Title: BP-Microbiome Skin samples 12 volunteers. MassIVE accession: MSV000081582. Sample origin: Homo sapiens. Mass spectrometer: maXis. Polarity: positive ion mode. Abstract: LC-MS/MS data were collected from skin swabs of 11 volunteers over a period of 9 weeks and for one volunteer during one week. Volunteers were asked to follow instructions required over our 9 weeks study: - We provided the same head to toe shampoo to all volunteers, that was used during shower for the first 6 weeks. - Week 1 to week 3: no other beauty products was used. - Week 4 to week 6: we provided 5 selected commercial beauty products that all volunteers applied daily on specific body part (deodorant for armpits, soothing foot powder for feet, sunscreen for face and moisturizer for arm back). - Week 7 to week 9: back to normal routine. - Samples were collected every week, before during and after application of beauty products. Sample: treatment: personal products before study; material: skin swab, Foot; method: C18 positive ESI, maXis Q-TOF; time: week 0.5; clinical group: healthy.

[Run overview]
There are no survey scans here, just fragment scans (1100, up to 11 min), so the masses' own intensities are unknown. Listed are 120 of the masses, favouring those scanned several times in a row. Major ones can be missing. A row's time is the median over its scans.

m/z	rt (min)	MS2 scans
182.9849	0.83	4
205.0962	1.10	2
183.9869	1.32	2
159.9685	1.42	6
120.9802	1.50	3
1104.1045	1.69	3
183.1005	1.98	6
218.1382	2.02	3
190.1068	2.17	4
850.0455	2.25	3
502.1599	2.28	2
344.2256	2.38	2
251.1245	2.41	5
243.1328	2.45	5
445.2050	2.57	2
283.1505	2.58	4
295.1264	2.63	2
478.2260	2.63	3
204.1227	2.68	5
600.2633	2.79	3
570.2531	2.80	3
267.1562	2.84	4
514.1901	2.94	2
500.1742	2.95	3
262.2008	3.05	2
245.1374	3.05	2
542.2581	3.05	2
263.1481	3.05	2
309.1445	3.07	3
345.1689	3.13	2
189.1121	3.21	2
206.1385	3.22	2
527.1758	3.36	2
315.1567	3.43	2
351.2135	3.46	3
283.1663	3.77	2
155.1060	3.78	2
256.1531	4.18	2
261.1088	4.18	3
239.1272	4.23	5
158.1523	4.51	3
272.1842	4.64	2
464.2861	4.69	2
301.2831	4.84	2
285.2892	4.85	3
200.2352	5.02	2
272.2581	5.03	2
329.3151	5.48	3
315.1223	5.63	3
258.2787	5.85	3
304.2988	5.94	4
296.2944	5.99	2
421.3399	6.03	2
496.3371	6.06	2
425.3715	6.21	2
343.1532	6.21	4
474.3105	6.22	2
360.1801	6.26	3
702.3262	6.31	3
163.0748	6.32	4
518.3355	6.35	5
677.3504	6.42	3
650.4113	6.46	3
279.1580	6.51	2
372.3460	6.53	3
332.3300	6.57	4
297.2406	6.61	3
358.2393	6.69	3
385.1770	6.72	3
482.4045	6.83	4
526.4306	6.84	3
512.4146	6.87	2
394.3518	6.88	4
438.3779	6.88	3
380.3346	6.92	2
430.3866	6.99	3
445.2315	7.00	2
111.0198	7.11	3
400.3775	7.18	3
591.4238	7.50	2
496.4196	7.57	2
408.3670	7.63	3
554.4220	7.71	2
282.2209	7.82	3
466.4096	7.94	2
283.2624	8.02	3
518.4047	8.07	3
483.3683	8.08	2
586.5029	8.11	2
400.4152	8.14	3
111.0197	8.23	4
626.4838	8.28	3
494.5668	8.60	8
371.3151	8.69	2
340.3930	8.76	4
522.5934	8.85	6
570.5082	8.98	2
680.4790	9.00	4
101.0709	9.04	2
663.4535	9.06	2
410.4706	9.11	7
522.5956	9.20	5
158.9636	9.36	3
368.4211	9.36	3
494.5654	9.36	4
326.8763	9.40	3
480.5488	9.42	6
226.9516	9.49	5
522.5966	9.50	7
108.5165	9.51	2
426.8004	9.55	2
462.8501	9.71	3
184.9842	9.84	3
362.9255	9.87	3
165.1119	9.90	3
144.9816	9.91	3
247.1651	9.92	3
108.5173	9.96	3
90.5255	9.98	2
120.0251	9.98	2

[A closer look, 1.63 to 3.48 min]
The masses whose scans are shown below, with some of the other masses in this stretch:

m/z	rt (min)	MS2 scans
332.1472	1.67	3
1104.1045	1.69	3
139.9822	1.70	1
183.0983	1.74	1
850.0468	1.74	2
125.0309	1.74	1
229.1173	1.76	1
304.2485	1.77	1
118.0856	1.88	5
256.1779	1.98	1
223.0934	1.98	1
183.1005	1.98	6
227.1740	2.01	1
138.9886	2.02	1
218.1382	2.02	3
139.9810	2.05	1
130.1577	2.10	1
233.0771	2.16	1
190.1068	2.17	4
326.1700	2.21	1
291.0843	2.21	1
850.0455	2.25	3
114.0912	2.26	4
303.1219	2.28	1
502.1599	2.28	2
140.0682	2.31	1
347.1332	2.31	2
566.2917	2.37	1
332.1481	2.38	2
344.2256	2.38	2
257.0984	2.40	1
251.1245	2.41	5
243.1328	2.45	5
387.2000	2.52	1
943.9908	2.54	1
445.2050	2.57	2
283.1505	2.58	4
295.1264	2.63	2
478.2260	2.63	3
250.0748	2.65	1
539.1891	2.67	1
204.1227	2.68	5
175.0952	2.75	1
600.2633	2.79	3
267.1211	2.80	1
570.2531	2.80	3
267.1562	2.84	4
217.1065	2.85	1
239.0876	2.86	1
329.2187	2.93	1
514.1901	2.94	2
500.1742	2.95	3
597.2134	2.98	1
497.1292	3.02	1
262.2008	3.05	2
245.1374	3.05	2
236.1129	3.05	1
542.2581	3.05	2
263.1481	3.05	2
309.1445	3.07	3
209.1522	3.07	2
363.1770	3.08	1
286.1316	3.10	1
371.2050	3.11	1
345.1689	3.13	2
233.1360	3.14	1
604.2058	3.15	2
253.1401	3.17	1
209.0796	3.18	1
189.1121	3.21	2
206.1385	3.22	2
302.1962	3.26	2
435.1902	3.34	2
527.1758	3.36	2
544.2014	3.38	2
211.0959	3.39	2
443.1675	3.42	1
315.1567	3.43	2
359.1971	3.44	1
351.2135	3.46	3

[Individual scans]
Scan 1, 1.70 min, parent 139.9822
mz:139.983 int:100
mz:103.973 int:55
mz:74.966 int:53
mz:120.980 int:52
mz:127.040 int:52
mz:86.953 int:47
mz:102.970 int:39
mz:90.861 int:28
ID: Likely inorganic or metal-containing ion. This scan alone may not settle the call.

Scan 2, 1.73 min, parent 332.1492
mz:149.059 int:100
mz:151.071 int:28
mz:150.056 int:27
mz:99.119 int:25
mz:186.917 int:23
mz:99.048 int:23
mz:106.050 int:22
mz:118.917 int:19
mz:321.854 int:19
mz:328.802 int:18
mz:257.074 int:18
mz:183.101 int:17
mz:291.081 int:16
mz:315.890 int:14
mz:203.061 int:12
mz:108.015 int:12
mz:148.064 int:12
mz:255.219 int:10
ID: Ion formula probably C18H22NO5+. Much of the strong signal is not assigned to this ion.

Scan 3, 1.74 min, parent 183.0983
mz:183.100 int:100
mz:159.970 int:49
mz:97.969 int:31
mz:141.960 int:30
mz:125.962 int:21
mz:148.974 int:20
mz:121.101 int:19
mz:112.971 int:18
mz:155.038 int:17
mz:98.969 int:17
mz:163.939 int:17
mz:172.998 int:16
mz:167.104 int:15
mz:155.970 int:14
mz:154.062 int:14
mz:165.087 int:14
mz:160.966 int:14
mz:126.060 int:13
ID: Likely inorganic or metal-containing ion. This scan alone may not settle the call.

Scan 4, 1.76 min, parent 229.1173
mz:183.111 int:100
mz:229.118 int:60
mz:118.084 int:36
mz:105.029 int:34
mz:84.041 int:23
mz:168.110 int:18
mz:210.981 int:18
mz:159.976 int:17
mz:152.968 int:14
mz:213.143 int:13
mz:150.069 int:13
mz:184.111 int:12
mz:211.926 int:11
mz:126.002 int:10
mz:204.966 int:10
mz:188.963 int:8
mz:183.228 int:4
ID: Ion formula probably C10H17N2O4+.

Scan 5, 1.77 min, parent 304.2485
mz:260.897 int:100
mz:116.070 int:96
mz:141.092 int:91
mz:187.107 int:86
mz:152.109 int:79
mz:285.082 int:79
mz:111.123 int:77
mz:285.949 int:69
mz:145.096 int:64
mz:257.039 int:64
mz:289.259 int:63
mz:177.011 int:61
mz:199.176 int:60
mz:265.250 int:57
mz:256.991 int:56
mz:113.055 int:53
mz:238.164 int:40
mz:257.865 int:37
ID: Ion formula probably C16H34NO4+. This scan alone may not settle the call. Much of the strong signal is not assigned to this ion.

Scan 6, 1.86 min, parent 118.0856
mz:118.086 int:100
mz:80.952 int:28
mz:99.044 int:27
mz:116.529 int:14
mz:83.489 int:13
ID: Ion formula probably C5H12NO2+. This scan alone may not settle the call.

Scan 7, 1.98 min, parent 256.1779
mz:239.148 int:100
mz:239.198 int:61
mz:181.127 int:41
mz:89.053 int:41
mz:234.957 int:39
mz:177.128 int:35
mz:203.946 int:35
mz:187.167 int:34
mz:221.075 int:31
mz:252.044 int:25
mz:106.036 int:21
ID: Ion formula probably C10H26NO6+. This scan alone may not settle the call. Much of the strong signal is not assigned to this ion.

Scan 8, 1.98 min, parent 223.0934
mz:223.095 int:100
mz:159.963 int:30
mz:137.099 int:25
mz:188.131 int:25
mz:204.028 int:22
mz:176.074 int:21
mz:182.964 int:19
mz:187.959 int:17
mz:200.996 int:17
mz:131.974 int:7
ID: Ion formula probably C10H16NaO4+. Another ion of the same compound would help confirm this. Much of the strong signal is not assigned to this ion.

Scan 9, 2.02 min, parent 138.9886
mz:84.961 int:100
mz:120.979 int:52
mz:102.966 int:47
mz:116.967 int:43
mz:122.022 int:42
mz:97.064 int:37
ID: Likely inorganic or metal-containing ion. This scan alone may not settle the call.

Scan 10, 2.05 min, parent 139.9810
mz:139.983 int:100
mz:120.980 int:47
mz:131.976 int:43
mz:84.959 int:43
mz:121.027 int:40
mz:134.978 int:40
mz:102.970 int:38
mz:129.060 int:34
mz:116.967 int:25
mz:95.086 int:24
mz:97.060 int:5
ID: Likely inorganic or metal-containing ion. This scan alone may not settle the call.

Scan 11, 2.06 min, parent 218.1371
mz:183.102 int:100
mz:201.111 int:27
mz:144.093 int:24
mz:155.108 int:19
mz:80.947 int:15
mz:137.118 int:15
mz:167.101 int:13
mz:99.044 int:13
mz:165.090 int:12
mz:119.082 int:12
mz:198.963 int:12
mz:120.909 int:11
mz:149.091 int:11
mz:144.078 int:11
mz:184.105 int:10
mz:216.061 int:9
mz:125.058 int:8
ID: C10H20NO4+; most likely C10H16O4 as [M+NH4]+. No structure assigned. This scan alone may not settle the call.
Peak formulas, by exact mass:
  99.044: C5H7O2+ loss of C5H13NO2
  155.108: C9H15O2+ loss of CH5NO2
  165.090: C10H13O2+ loss of 2 H2O + NH3
  183.102: C10H15O3+ loss of H2O + NH3
  201.111: C10H17O4+ loss of NH3
Structure candidates for C10H16O4 [M+NH4]+, most likely first:
  0.19 6,9-dioxo-decanoic acid, CC(=O)CCC(=O)CCCCC(=O)O
  0.81 not listed

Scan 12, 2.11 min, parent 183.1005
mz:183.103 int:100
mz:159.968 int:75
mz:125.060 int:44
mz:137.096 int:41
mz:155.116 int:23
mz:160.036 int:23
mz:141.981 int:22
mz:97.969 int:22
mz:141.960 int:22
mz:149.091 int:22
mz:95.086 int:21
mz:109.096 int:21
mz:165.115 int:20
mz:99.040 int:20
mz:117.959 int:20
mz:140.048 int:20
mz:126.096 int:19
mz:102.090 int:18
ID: Ion formula C10H15O3+; adduct and structure open. This scan alone may not settle the call. Much of the strong signal is not assigned to this ion.

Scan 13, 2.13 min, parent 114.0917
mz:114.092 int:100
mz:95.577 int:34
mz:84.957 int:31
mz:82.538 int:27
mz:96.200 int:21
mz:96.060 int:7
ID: Ion formula probably C6H12NO+. Another ion of the same compound would help confirm this. Much of the strong signal is not assigned to this ion.

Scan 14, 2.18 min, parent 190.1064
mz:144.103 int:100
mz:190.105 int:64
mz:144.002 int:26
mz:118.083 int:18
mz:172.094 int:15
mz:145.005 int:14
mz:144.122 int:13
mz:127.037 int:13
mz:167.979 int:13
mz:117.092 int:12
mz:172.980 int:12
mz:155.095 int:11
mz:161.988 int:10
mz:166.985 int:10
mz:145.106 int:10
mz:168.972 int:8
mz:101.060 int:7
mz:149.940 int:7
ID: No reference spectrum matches. Formula candidates: C8H16NO4+, score 0.91. If right, neutral C8H15NO4, [M+H]+. Assuming C8H16NO4+: assigned ions: 144.103 C7H14NO2+, 127.037 C6H7O3+, 117.092 C6H13O2+, 101.060 C5H9O2+.

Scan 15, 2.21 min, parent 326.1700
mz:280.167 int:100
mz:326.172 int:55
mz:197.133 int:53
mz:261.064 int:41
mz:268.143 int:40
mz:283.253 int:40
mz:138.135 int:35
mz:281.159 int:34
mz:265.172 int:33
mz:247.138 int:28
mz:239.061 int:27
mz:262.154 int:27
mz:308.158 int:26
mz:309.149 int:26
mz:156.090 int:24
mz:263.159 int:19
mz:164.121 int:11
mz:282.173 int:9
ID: Ion formula probably C15H24N3O5+. This scan alone may not settle the call.

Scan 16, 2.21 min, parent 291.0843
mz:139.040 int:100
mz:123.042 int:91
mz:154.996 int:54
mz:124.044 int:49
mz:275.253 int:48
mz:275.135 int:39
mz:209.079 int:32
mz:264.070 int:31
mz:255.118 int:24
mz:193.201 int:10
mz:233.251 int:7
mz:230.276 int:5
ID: Ion formula C15H15O6+; adduct and structure open. This scan alone may not settle the call. Much of the strong signal is not assigned to this ion.

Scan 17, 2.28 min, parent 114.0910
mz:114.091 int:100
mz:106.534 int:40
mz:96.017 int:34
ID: Ion formula C6H12NO+; adduct and structure open. This scan alone may not settle the call.

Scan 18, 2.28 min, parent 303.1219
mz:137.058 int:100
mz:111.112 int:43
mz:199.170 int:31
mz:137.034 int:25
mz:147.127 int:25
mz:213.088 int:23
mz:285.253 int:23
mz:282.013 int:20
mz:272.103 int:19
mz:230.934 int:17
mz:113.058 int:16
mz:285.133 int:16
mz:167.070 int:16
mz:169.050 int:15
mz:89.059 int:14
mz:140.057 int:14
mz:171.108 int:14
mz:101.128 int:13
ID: Ion formula probably C17H19O5+. This scan alone may not settle the call. Much of the strong signal is not assigned to this ion.

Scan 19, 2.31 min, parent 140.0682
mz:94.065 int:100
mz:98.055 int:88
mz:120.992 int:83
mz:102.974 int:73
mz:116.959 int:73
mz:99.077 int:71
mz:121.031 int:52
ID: Ion formula probably C5H11NNaO2+. Another ion of the same compound would help confirm this.

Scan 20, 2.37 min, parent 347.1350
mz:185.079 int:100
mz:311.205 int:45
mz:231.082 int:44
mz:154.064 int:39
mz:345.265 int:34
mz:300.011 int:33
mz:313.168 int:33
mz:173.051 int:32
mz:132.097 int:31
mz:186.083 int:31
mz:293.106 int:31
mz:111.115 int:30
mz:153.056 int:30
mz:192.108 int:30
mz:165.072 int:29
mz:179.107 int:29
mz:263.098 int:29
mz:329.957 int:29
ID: Ion formula C15H23O9+; adduct and structure open. This scan alone may not settle the call. Much of the strong signal is not assigned to this ion.

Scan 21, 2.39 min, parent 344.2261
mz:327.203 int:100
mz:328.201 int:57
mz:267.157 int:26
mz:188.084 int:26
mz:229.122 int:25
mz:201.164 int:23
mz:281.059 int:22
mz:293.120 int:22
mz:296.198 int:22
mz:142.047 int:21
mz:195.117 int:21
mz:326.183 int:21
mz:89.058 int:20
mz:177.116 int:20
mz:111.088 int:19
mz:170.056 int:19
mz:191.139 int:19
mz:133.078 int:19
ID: Ion formula C14H34NO8+; adduct and structure open. This scan alone may not settle the call. Much of the strong signal is not assigned to this ion.

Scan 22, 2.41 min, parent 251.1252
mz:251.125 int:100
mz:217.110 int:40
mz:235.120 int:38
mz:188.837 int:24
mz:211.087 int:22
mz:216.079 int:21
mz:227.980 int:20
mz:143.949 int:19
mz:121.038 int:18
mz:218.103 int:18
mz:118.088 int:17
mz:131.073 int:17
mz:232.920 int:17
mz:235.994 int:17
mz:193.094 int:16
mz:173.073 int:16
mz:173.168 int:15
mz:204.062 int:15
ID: Ion formula probably C12H20NaO4+. This scan alone may not settle the call. Much of the strong signal is not assigned to this ion.

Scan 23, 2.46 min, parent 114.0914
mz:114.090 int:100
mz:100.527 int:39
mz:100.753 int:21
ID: Ion formula probably C6H12NO+. This scan alone may not settle the call.

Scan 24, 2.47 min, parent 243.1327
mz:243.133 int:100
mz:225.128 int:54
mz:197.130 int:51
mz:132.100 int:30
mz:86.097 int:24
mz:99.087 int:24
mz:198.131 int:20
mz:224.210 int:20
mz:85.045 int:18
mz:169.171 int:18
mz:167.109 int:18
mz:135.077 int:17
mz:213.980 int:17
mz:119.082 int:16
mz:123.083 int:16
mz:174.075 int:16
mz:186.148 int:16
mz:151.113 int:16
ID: Ion formula C11H19N2O4+; adduct and structure open. This scan alone may not settle the call.

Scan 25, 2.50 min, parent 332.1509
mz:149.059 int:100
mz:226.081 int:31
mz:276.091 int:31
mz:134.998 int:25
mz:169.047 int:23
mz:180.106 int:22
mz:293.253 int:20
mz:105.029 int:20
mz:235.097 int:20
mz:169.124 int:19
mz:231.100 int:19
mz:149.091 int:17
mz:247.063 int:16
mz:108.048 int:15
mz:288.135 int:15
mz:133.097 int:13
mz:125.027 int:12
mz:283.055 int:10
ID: Ion formula probably C18H22NO5+. This scan alone may not settle the call. Much of the strong signal is not assigned to this ion.

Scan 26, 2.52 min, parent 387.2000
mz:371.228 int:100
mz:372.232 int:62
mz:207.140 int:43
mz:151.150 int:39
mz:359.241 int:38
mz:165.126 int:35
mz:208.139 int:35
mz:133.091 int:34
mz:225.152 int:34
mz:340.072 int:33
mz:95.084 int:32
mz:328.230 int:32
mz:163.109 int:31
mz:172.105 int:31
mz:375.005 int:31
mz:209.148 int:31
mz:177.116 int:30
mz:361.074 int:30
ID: Ion formula probably C19H31O8+. This scan alone may not settle the call. Much of the strong signal is not assigned to this ion.

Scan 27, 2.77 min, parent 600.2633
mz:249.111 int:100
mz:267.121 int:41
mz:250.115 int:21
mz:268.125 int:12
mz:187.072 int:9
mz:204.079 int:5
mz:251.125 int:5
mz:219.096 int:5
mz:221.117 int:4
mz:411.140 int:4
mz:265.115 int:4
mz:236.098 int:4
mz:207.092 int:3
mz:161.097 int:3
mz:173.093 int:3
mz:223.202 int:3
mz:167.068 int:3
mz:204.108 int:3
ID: [M+NH4]+ of C28H38O13. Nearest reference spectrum Lyoniresinol 9'-glucoside, COc1cc(C2c3c(cc(OC)c(O)c3OC)CC(CO)C2COC2OC(CO)C(O)C(O)C2O)cc(OC)c1O; the fit is partial, so an isomer is as likely. The isomer COc1cc(C2c3cc(OC)c(OC4OC(CO)C(O)C(O)C4O)c(OC)c3CC(CO)C2CO)cc(OC)c1O fits about as well. Class: Lignan glycosides.
Peak formulas, by exact mass:
  161.097: C11H13O+
  221.117: C13H17O3+
  249.111: C14H17O4+
  251.125: C14H19O4+
  267.121: C14H19O5+

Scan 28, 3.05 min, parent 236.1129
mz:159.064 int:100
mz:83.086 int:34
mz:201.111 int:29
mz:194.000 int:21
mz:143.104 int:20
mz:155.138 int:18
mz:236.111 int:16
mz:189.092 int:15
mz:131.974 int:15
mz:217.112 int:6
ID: [M+NH4]+ of C9H14O6; best candidate, uncertain: triacetin, CC(=O)OCC(COC(C)=O)OC(C)=O.
Peak formulas, by exact mass:
  83.086: C6H11+ loss of C3H7NO6
  159.064: C7H11O4+ loss of C2H7NO2
  236.111: C9H18NO6+ (precursor)
Structure candidates for C9H14O6 [M+NH4]+, most likely first:
  0.52 triacetin, CC(=O)OCC(COC(C)=O)OC(C)=O
  0.48 not listed

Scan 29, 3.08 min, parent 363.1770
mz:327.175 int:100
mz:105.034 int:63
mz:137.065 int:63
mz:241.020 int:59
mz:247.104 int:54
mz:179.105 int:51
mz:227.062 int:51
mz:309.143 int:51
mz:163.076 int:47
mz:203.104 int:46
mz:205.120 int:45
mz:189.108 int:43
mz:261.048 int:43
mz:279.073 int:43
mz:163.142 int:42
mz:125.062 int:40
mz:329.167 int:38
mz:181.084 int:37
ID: Ion formula probably C20H27O6+. This scan alone may not settle the call. Much of the strong signal is not assigned to this ion.

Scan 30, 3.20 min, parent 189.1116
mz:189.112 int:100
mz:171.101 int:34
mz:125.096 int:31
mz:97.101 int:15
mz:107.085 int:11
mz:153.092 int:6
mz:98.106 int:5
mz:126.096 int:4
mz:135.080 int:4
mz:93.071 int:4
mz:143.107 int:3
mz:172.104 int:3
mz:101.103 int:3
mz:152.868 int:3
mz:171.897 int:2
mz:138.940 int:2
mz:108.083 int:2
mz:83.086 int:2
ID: [M+H]+ of C9H16O4. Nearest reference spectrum Azelaic acid, O=C(O)CCCCCCCC(=O)O; the fit is partial, so an isomer is as likely. Compound class: Lipids and lipid-like molecules / Fatty Acyls.
Peak formulas, by exact mass:
  83.086: C6H11+ loss of C3H6O4
  97.101: C7H13+ loss of C2H4O4
  107.085: C8H11+
  125.096: C8H13O+ loss of CH2O2 + H2O
  135.080: C9H11O+ loss of 3 H2O
  143.107: C8H15O2+ loss of CH2O2
  153.092: C9H13O2+ loss of 2 H2O
  171.101: C9H15O3+ loss of H2O
  189.112: C9H17O4+ (precursor)

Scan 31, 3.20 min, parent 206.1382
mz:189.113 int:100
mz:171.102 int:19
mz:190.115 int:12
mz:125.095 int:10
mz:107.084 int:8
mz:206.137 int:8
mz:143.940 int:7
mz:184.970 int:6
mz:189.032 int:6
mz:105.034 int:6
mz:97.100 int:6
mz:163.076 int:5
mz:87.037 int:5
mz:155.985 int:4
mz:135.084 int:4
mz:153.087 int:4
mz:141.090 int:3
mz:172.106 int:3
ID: Elutes with scan 30, and together they fit one molecule, C9H16O4, as [M+H]+ there and [M+NH4]+ here. Likely Azelaic acid, O=C(O)CCCCCCCC(=O)O (C9H16O4, [M+NH4]+). Class: Fatty Acyls.
Peak formulas, by exact mass:
  97.100: C7H13+ loss of C2H7NO4
  105.034: C7H5O+
  107.084: C8H11+
  125.095: C8H13O+
  171.102: C9H15O3+ loss of H2O + NH3
  189.113: C9H17O4+ loss of NH3
  206.137: C9H20NO4+ (precursor)
Structure candidates for C9H16O4 [M+NH4]+, most likely first:
  0.82 Azelaic acid, O=C(O)CCCCCCCC(=O)O
  0.18 not listed

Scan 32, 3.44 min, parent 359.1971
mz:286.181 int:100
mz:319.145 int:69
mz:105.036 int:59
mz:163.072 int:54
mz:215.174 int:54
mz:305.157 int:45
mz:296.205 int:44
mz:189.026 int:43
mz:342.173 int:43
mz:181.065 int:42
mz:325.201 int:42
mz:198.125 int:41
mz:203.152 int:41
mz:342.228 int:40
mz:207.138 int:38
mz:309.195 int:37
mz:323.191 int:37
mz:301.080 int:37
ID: Ion formula probably C20H27N2O4+. Much of the strong signal is not assigned to this ion.

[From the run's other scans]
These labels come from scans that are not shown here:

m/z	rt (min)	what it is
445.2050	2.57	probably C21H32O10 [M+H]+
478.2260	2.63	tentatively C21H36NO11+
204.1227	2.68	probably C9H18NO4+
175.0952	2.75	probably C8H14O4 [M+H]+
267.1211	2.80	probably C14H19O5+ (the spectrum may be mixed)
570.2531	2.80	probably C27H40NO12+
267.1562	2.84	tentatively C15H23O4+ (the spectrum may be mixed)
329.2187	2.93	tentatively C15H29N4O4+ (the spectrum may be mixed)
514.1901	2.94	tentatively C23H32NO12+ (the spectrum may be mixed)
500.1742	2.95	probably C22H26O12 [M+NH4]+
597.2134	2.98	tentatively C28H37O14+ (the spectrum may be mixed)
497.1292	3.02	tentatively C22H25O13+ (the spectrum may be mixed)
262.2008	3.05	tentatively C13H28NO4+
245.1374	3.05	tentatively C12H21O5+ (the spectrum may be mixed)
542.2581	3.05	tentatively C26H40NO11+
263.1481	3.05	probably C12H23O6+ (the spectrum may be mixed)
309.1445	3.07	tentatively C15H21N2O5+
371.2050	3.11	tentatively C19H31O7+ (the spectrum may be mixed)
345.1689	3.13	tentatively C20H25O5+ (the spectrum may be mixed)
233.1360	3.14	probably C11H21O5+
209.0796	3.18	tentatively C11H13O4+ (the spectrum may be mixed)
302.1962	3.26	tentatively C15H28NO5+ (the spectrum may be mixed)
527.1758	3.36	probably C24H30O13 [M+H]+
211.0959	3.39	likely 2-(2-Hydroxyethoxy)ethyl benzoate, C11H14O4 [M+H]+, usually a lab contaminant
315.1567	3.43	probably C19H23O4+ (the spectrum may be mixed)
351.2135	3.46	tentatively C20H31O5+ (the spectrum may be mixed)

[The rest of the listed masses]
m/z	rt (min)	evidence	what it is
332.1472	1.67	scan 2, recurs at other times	tentatively C18H22NO5+ (the spectrum may be mixed) (perhaps background, or a peak's tail)
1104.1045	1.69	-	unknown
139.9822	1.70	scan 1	probably an inorganic or metal-containing ion
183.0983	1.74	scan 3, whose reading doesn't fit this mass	unknown
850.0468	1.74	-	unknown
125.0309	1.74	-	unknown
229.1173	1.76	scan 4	tentatively C10H17N2O4+
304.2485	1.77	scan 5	tentatively C16H34NO4+ (the spectrum may be mixed)
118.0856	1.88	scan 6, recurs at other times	tentatively C5H12NO2+ (perhaps background, or a peak's tail)
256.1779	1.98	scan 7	tentatively C10H26NO6+ (the spectrum may be mixed)
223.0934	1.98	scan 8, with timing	probably [M+Na]+ of the molecule that gives 218.1382 (C10H16O4)
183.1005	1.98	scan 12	probably C10H15O3+ (the spectrum may be mixed)
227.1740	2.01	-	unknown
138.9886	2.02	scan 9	probably an inorganic or metal-containing ion
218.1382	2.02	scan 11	probably C10H16O4 [M+NH4]+
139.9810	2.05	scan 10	probably an inorganic or metal-containing ion
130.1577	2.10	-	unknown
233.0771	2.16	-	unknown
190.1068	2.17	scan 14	unknown
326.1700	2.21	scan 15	tentatively C15H24N3O5+
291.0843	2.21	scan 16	probably C15H15O6+ (the spectrum may be mixed)
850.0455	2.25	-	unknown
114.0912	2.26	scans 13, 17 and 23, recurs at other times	tentatively C6H12NO+ (the spectrum may be mixed) (perhaps background, or a peak's tail)
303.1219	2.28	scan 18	tentatively C17H19O5+ (the spectrum may be mixed)
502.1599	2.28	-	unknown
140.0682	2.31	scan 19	tentatively C5H11NNaO2+
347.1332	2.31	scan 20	probably C15H23O9+ (the spectrum may be mixed)
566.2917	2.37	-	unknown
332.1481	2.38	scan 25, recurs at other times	tentatively C18H22NO5+ (the spectrum may be mixed) (perhaps background, or a peak's tail)
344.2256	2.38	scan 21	probably C14H34NO8+ (the spectrum may be mixed)
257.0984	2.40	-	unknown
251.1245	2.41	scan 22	tentatively C12H20NaO4+ (the spectrum may be mixed)
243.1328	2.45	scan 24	probably C11H19N2O4+
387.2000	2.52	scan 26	tentatively C19H31O8+ (the spectrum may be mixed)
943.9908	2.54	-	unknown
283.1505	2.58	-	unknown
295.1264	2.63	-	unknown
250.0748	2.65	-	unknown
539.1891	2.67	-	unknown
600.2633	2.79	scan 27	tentatively Lyoniresinol 9'-glucoside or an isomer, C28H38O13 [M+NH4]+
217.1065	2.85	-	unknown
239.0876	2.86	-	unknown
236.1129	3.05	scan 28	tentatively triacetin, C9H14O6 [M+NH4]+
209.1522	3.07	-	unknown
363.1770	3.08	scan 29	tentatively C20H27O6+ (the spectrum may be mixed)
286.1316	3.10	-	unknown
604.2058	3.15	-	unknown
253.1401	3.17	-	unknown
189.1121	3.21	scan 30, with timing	probably [M+H]+ of the molecule that gives 206.1385 (likely Azelaic acid)
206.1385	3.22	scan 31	likely Azelaic acid, C9H16O4 [M+NH4]+
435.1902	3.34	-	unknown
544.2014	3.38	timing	probably [M+NH4]+ of the molecule that gives 527.1758 (C24H30O13)
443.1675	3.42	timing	probably [2M+Na]+ of the molecule that gives 211.0959 (likely 2-(2-Hydroxyethoxy)ethyl benzoate), usually a lab contaminant
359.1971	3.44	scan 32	tentatively C20H27N2O4+ (the spectrum may be mixed)

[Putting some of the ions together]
- At 2.02 min, 2 masses probably come from one molecule, C10H16O4: 218.1382 [M+NH4]+ and 223.0934 [M+Na]+.
- At 3.22 min, 2 masses probably come from one molecule, likely Azelaic acid (C9H16O4): 206.1385 [M+NH4]+ and 189.1121 [M+H]+.
- At 3.36 min, 2 masses probably come from one molecule, C24H30O13: 527.1758 [M+H]+ and 544.2014 [M+NH4]+.
- At 3.39 min, 2 masses probably come from one molecule, likely 2-(2-Hydroxyethoxy)ethyl benzoate (C11H14O4), usually a lab contaminant: 211.0959 [M+H]+ and 443.1675 [2M+Na]+.